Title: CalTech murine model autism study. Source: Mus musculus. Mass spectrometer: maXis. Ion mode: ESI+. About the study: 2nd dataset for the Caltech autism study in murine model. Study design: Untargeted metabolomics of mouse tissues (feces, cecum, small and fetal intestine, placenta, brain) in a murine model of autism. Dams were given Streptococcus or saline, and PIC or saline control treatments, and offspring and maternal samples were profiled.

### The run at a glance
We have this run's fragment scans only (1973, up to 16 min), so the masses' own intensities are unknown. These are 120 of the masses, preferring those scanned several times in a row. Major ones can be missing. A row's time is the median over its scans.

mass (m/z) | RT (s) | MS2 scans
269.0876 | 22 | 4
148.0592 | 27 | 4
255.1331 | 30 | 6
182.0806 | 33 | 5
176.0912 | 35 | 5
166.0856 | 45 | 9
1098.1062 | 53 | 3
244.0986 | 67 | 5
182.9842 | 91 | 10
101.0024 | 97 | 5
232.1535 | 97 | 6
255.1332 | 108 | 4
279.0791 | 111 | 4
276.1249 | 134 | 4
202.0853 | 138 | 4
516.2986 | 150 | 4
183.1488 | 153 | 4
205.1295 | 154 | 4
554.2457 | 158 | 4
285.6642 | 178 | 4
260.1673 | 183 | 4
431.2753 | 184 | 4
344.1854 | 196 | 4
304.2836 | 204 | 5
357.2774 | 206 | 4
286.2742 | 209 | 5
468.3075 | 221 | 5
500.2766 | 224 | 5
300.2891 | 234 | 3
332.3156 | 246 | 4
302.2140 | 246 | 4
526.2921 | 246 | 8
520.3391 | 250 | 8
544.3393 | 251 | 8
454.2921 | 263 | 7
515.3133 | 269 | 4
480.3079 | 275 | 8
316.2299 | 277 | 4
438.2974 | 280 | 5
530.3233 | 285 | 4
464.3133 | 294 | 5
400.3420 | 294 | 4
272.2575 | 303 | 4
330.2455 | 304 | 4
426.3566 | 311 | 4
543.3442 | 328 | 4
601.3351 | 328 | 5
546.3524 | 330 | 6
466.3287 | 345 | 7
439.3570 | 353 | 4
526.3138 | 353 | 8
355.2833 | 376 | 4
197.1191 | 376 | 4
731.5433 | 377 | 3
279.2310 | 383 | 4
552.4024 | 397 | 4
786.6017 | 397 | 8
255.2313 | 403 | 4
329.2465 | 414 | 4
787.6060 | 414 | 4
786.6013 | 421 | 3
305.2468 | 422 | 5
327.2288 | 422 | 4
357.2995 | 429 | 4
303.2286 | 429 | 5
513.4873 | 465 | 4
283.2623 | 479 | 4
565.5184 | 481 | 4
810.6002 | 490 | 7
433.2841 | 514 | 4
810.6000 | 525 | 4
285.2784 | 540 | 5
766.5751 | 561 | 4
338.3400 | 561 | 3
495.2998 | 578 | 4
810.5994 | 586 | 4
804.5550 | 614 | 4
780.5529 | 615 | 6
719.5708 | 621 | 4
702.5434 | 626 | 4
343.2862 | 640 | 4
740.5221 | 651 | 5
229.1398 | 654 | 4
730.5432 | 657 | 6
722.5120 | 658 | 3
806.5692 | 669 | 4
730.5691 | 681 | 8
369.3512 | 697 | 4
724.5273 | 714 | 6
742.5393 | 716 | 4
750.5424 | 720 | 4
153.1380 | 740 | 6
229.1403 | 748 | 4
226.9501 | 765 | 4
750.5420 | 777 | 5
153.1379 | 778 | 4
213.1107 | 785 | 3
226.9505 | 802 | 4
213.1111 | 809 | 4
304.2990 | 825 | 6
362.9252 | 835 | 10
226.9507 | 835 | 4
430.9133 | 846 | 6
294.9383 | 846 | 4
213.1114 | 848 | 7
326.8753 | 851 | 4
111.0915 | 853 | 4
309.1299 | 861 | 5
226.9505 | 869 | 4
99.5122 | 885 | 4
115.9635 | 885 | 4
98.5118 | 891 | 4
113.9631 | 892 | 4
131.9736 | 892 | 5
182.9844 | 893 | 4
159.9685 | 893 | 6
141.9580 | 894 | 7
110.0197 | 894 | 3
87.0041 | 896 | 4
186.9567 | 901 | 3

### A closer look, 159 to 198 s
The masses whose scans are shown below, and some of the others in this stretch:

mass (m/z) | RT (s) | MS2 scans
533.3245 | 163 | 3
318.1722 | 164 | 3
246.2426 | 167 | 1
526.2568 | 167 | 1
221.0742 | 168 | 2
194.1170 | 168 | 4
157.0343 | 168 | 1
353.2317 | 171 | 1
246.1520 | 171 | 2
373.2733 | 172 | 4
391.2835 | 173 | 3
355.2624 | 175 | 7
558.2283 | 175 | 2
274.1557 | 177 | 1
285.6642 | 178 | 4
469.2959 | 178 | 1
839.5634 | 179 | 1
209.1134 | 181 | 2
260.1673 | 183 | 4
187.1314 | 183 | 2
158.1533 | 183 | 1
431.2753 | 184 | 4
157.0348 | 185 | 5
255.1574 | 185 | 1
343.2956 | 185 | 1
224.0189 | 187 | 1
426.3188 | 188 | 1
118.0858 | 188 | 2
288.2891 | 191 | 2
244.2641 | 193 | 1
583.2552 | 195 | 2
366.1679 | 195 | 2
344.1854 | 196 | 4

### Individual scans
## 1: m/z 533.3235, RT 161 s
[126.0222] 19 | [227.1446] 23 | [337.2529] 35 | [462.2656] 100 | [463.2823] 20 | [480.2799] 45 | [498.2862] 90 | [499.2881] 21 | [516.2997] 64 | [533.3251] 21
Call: Likely Taurocholic acid, CC(CCC(=O)NCCS(=O)(=O)O)C1CCC2C3C(O)CC4CC(O)CCC4(C)C3CC(O)C12C or a close isomer (C26H45NO7S, [M+NH4]+). Class: Steroids and steroid derivatives.
Ranked candidates for C26H45NO7S [M+NH4]+: Taurocholic acid, CC(CCC(=O)NCCS(=O)(=O)O)C1CCC2C3C(O)CC4CC(O)CCC4(C)C3CC(O)C12C: 0.20; CC(CCC(=O)NCCS(=O)(=O)O)C1CCC2C3(O)CCC4CC(O)CCC4(C)C3CC(O)C12C: 0.09; CC(CCC(=O)NCCS(=O)(=O)O)C1CCC2C3C(O)CC4CC(O)CCC4(C)C3(O)CCC12C: 0.05; CC1CC(O)CC2CC(O)C3C(CC(O)C4(C)C(C(C)CCC(=O)NCCS(=O)(=O)O)CCC34)C12: 0.05; CC(CCC(=O)NCCS(=O)(=O)O)C1C(O)CC2C3C(O)CC4CC(O)CCC4(C)C3CCC21C: 0.04; other: 0.57
Annotated peaks: 126.0222: C2H8NO3S+; 227.1446: C13H23OS+; 462.2656: C26H40NO4S+; 463.2823: C22H43N2O6S+ (loss of C4H6O); 480.2799: C26H42NO5S+ (loss of 2 H2O + NH3); 498.2862: C26H44NO6S+ (loss of H2O + NH3); 516.2997: C26H46NO7S+ (loss of NH3); 533.3251: C26H49N2O7S+ (precursor)

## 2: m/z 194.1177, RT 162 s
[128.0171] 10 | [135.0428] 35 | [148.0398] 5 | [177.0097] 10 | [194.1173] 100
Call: Composition C11H16NO2+; not identified further.
Annotated peaks: 135.0428: C8H7O2+ (loss of C3H9N); 194.1173: C11H16NO2+ (precursor)

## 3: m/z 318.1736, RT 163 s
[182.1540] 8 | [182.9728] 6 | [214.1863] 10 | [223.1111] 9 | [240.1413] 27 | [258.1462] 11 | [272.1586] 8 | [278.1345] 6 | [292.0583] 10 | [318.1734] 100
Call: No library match. No formula scored well.

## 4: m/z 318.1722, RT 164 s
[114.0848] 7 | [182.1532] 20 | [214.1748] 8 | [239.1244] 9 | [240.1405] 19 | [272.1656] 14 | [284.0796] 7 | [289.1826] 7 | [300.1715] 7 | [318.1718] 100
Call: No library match. Candidate ion formulas, none certain: C15H28NO4S+, score 0.09. Neutral losses: CH2O2 to 272.1656.

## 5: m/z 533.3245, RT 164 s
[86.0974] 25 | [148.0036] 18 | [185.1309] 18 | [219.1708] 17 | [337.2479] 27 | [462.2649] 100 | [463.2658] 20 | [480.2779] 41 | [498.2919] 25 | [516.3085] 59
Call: [M+NH4]+ of C26H45NO7S; a weak lead is Taurocholic acid, CC(CCC(=O)NCCS(=O)(=O)O)C1CCC2C3C(O)CC4CC(O)CCC4(C)C3CC(O)C12C or something close to it.
Ranked candidates for C26H45NO7S [M+NH4]+: CC(CCC(=O)NCCS(=O)(=O)O)C1CCC2C3CC(O)C4CC(O)CCC4(C)C3CC(O)C12C: 0.10; Taurocholic acid, CC(CCC(=O)NCCS(=O)(=O)O)C1CCC2C3C(O)CC4CC(O)CCC4(C)C3CC(O)C12C: 0.10; CC(CCC(=O)NCCS(=O)(=O)O)C1CCC2C3(O)CCC4CC(O)CCC4(C)C3CC(O)C12C: 0.09; CC1CC(O)CC2CC(O)C3C(CC(O)C4(C)C(C(C)CCC(=O)NCCS(=O)(=O)O)CCC34)C12: 0.06; taurohyocholic acid, CC(CCC(=O)NCCS(=O)(=O)O)C1CCC2C3C(O)C(O)C4CC(O)CCC4(C)C3CCC12C: 0.03; other: 0.62
Annotated peaks: 86.0974: C5H12N+; 185.1309: C14H17+; 219.1708: C10H23N2O3+; 337.2479: C19H33N2O3+; 462.2649: C26H40NO4S+; 480.2779: C26H42NO5S+ (loss of 2 H2O + NH3)

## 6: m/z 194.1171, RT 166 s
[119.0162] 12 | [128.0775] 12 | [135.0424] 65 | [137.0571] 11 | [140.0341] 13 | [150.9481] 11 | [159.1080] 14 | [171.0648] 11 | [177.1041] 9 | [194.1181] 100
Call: Best ion formula, uncertain: C11H16NO2+.

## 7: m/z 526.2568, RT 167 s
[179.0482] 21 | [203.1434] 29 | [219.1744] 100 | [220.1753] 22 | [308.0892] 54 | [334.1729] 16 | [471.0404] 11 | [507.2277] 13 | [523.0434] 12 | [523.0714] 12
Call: Best ion formula, uncertain: C25H40N3O7S+.
Annotated peaks: 203.1434: C14H19O+; 219.1744: C15H23O+

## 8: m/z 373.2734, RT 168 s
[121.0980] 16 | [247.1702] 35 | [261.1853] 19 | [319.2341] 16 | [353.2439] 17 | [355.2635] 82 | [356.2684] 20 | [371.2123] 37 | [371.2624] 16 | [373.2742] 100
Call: Composition C24H37O3+; not identified further.

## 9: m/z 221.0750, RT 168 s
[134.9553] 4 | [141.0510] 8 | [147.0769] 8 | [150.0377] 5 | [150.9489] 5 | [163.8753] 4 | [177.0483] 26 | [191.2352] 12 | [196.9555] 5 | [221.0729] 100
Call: [M+H]+ of C11H12N2OS; best candidate, uncertain: 2-(4-Morpholinyl)benzothiazole, c1ccc2sc(N3CCOCC3)nc2c1.

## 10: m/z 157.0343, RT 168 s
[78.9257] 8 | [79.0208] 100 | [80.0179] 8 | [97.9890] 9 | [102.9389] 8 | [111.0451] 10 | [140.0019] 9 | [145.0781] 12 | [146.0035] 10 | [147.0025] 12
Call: Best ion formula, uncertain: C4H13O2S2+. A better scan would help confirm this.
Annotated peaks: 79.0208: C2H7OS+ (loss of C2H6OS)

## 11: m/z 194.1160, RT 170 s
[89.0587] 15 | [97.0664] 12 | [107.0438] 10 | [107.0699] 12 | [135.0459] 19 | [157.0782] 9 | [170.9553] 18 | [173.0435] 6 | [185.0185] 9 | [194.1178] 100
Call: Best ion formula, uncertain: C11H16NO2+. A better scan would help confirm this.

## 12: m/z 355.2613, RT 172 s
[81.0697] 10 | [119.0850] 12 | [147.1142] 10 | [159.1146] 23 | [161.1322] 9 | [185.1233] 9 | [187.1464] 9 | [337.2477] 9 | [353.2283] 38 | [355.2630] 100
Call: Best ion formula, uncertain: C24H35O2+. Possibly formed in the source.

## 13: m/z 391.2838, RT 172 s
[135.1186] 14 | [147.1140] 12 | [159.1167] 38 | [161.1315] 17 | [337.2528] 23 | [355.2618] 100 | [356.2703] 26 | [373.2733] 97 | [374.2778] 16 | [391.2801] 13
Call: Composition C24H39O4+; not identified further.
Annotated peaks: 159.1167: C12H15+; 161.1315: C12H17+; 337.2528: C24H33O+ (loss of 3 H2O); 355.2618: C24H35O2+ (loss of 2 H2O); 373.2733: C24H37O3+ (loss of H2O); 391.2801: C24H39O4+ (precursor)

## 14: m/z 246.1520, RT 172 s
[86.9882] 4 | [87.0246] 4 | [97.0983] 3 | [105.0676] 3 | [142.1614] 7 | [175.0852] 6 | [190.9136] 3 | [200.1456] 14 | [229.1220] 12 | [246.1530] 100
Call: Likely formula C12H23NO2S ([M+H]+, ion C12H24NO2S+).

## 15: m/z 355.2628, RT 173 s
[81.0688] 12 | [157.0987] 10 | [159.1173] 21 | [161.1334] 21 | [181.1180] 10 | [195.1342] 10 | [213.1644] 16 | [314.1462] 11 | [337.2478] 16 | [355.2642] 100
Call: Best ion formula, uncertain: C24H35O2+. Possibly formed in the source.

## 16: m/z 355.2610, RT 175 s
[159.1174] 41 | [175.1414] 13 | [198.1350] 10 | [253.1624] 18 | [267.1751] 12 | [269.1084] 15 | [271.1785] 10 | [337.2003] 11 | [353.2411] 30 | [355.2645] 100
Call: Best ion formula, uncertain: C24H35O2+. A better scan would help confirm this.

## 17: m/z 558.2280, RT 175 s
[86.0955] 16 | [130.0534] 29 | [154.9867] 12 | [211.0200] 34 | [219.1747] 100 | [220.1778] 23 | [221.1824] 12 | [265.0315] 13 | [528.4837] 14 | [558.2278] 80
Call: Likely formula C25H39N3O7S2 ([M+H]+, ion C25H40N3O7S2+). Class: Carboxylic acids and derivatives. A better scan would help confirm this.
Ranked candidates for C25H39N3O7S2 [M+H]+: CC(C)(C)c1cc(CSSCC(NC(=O)CCC(N)C(=O)O)C(=O)NCC(=O)O)cc(C(C)(C)C)c1O (in silico): 0.16; other: 0.84
Annotated peaks: 86.0955: C5H12N+; 219.1747: C15H23O+; 558.2278: C25H40N3O7S2+ (precursor)

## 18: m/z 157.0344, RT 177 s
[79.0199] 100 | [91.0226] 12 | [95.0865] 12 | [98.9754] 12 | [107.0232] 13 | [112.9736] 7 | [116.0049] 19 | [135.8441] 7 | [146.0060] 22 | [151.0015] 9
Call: Composition C4H13O2S2+; not identified further. A better scan would help confirm this.
Annotated peaks: 79.0199: C2H7OS+ (loss of C2H6OS)

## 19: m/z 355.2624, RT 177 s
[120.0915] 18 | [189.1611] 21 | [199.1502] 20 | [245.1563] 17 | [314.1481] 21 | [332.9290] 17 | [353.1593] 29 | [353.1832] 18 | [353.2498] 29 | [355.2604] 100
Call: Best ion formula, uncertain: C24H35O2+. A better scan would help confirm this. Much of the strong signal is not assigned to this ion.

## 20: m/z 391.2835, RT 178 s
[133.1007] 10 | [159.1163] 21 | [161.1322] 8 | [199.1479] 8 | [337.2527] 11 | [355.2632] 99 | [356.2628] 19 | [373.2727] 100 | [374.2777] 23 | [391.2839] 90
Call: Composition C24H39O4+; not identified further.
Annotated peaks: 133.1007: C10H13+; 159.1163: C12H15+; 161.1322: C12H17+; 199.1479: C15H19+; 337.2527: C24H33O+ (loss of 3 H2O); 355.2632: C24H35O2+ (loss of 2 H2O); 373.2727: C24H37O3+ (loss of H2O); 391.2839: C24H39O4+ (precursor)

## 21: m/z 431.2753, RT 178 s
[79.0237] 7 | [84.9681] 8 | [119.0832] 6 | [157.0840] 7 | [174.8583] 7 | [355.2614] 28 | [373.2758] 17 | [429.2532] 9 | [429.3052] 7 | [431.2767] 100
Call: Best ion formula, uncertain: C24H40NaO5+. A better scan would help confirm this.

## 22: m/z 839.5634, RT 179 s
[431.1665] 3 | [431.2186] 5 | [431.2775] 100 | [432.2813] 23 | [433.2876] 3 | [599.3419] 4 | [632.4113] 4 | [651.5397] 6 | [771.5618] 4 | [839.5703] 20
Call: Composition C48H80NaO10+; not identified further. Class: Steroids and steroid derivatives.
Annotated peaks: 651.5397: C36H75O9+; 839.5703: C48H80NaO10+ (precursor)

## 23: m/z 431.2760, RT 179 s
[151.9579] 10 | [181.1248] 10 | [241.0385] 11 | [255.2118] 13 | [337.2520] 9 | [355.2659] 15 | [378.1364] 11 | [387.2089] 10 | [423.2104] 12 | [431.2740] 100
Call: Best ion formula, uncertain: C24H40NaO5+. A better scan would help confirm this.

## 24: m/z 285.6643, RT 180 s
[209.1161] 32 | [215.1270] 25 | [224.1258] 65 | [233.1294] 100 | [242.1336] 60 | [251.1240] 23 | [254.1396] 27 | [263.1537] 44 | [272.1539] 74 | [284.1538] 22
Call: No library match. No formula scored well.

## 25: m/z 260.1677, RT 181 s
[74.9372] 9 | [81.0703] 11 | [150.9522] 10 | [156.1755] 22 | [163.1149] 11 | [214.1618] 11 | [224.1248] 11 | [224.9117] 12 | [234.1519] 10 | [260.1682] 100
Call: Best ion formula, uncertain: C13H26NO2S+. A better scan would help confirm this.

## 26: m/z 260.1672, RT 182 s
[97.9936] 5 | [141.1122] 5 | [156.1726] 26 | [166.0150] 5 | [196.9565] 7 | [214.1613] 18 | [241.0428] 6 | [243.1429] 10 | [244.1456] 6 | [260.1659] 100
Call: Best ion formula, uncertain: C13H26NO2S+. A better scan would help confirm this.

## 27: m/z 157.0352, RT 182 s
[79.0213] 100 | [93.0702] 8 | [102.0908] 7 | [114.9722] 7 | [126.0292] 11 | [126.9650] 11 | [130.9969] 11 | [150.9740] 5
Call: Best ion formula, uncertain: C4H13O2S2+. A better scan would help confirm this.
Annotated peaks: 79.0213: C2H7OS+ (loss of C2H6OS)

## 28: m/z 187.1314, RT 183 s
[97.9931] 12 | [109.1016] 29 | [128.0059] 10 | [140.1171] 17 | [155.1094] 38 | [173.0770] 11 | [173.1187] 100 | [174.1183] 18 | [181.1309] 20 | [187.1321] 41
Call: Best ion formula, uncertain: C10H19O3+. A better scan would help confirm this.

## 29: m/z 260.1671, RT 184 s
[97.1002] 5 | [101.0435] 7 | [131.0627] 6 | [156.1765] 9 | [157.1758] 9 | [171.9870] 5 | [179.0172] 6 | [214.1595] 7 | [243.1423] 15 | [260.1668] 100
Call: Best ion formula, uncertain: C13H26NO2S+. A better scan would help confirm this.

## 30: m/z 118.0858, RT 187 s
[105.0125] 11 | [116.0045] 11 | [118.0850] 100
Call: Best ion formula, uncertain: C5H12NO2+. A better scan would help confirm this.

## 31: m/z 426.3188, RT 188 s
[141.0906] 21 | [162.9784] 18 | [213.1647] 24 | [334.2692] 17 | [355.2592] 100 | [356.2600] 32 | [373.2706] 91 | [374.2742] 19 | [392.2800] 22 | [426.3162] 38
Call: Best ion formula, uncertain: C24H44NO5+. Class: Steroids and steroid derivatives.
Annotated peaks: 141.0906: C8H13O2+; 213.1647: C16H21+; 355.2592: C24H35O2+; 373.2706: C24H37O3+ (loss of 2 H2O + NH3); 392.2800: C23H38NO4+; 426.3162: C24H44NO5+ (precursor)

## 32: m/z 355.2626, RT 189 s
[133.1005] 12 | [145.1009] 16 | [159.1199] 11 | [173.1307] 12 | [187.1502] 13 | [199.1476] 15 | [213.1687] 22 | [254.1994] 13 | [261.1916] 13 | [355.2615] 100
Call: Best ion formula, uncertain: C24H35O2+.

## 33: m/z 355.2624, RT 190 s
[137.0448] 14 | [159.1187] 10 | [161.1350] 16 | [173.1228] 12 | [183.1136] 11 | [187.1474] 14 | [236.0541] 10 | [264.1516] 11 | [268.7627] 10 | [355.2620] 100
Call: Best ion formula, uncertain: C24H35O2+. A better scan would help confirm this.

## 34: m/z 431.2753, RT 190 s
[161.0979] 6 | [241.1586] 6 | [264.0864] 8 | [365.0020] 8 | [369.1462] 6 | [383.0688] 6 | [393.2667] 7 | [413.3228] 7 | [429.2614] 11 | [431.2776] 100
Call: Best ion formula, uncertain: C24H40NaO5+. Another ion of the same compound would help confirm this.

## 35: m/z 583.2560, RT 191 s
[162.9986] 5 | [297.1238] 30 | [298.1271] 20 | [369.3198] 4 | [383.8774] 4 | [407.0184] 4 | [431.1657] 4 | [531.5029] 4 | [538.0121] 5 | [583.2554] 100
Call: Best ion formula, uncertain: C33H35N4O6+.
Annotated peaks: 162.9986: C3H3N2O6+; 297.1238: C17H17N2O3+; 298.1271: C14H20NO6+; 431.1657: C30H23O3+; 583.2554: C33H35N4O6+ (precursor)

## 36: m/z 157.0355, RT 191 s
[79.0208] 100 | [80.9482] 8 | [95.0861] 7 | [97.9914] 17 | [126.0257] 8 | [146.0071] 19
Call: Composition C4H13O2S2+; not identified further. A better scan would help confirm this.
Annotated peaks: 79.0208: C2H7OS+ (loss of C2H6OS)

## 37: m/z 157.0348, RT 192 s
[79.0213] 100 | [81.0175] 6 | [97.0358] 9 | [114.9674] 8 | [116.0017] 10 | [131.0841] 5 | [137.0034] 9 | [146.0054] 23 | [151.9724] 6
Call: Composition C4H13O2S2+; not identified further.
Annotated peaks: 79.0213: C2H7OS+ (loss of C2H6OS)

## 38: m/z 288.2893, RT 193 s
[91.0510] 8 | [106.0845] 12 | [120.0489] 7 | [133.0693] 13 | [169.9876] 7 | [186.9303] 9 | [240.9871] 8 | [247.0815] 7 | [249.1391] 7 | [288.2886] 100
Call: Best ion formula, uncertain: C17H38NO2+.

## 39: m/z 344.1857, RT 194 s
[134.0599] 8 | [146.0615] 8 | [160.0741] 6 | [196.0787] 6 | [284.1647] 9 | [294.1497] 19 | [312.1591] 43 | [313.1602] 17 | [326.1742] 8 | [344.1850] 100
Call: Composition C20H26NO4+; not identified further.
Annotated peaks: 134.0599: C8H8NO+; 160.0741: C10H10NO+; 284.1647: C18H22NO2+ (loss of C2H4O2); 294.1497: C19H20NO2+; 312.1591: C19H22NO3+ (loss of CH4O); 326.1742: C20H24NO3+ (loss of H2O); 344.1850: C20H26NO4+ (precursor)

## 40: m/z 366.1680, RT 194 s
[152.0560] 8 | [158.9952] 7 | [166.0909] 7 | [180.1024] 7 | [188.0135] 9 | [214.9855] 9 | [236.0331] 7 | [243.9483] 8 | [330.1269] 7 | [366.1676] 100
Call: Composition C20H25NNaO4+; not identified further. Another ion of the same compound would help confirm this.

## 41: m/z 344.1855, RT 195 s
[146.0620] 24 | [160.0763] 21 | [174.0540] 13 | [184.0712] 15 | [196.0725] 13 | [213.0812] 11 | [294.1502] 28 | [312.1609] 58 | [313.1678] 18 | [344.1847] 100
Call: Best ion formula, uncertain: C20H26NO4+.
Annotated peaks: 160.0763: C10H10NO+; 174.0540: C10H8NO2+; 294.1502: C19H20NO2+; 312.1609: C19H22NO3+ (loss of CH4O); 344.1847: C20H26NO4+ (precursor)

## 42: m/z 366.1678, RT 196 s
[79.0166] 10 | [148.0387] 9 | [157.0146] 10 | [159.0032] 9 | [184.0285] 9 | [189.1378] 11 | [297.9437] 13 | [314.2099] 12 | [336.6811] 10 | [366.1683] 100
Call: Best ion formula, uncertain: C20H25NNaO4+. Another ion of the same compound would help confirm this.

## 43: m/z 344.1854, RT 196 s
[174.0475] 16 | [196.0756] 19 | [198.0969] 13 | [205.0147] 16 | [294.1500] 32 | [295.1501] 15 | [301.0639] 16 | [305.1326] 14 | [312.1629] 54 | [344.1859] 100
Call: Best ion formula, uncertain: C20H26NO4+.

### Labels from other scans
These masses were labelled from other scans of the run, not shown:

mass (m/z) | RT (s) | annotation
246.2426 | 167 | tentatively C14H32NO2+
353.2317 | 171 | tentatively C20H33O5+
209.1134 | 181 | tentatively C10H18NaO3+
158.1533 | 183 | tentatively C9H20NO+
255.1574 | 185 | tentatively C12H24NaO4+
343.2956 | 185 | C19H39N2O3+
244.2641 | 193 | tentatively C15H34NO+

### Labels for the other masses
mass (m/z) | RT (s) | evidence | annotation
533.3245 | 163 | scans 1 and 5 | likely Taurocholic acid or an isomer, C26H45NO7S [M+NH4]+
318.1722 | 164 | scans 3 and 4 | unlabelled
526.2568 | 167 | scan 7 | tentatively C25H40N3O7S+
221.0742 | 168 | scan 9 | tentatively 2-(4-Morpholinyl)benzothiazole, C11H12N2OS [M+H]+, usually a lab contaminant
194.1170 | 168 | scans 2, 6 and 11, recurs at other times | C11H16NO2+ (perhaps background, or a peak's tail)
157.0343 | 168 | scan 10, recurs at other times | tentatively C4H13O2S2+ (perhaps background, or a peak's tail)
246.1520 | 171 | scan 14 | probably C12H23NO2S [M+H]+
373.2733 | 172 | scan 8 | probably C24H37O3+
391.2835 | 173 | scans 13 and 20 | C24H39O4+
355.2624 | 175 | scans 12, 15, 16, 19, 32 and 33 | tentatively C24H35O2+
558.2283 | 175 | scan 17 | probably C25H39N3O7S2 [M+H]+
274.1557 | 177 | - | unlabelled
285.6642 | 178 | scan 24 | unlabelled
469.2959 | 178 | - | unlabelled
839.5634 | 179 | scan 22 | C48H80NaO10+
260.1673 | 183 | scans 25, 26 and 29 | tentatively C13H26NO2S+
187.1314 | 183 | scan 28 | tentatively C10H19O3+
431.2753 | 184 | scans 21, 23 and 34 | tentatively C24H40NaO5+
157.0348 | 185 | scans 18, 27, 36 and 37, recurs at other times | probably C4H13O2S2+ (perhaps background, or a peak's tail)
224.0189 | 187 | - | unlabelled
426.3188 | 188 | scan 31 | tentatively C24H44NO5+
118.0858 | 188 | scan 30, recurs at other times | tentatively C5H12NO2+ (perhaps background, or a peak's tail)
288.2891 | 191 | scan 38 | tentatively C17H38NO2+
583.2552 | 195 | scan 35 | tentatively C33H35N4O6+
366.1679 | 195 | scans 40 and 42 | probably C20H25NNaO4+
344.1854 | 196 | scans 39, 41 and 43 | C20H26NO4+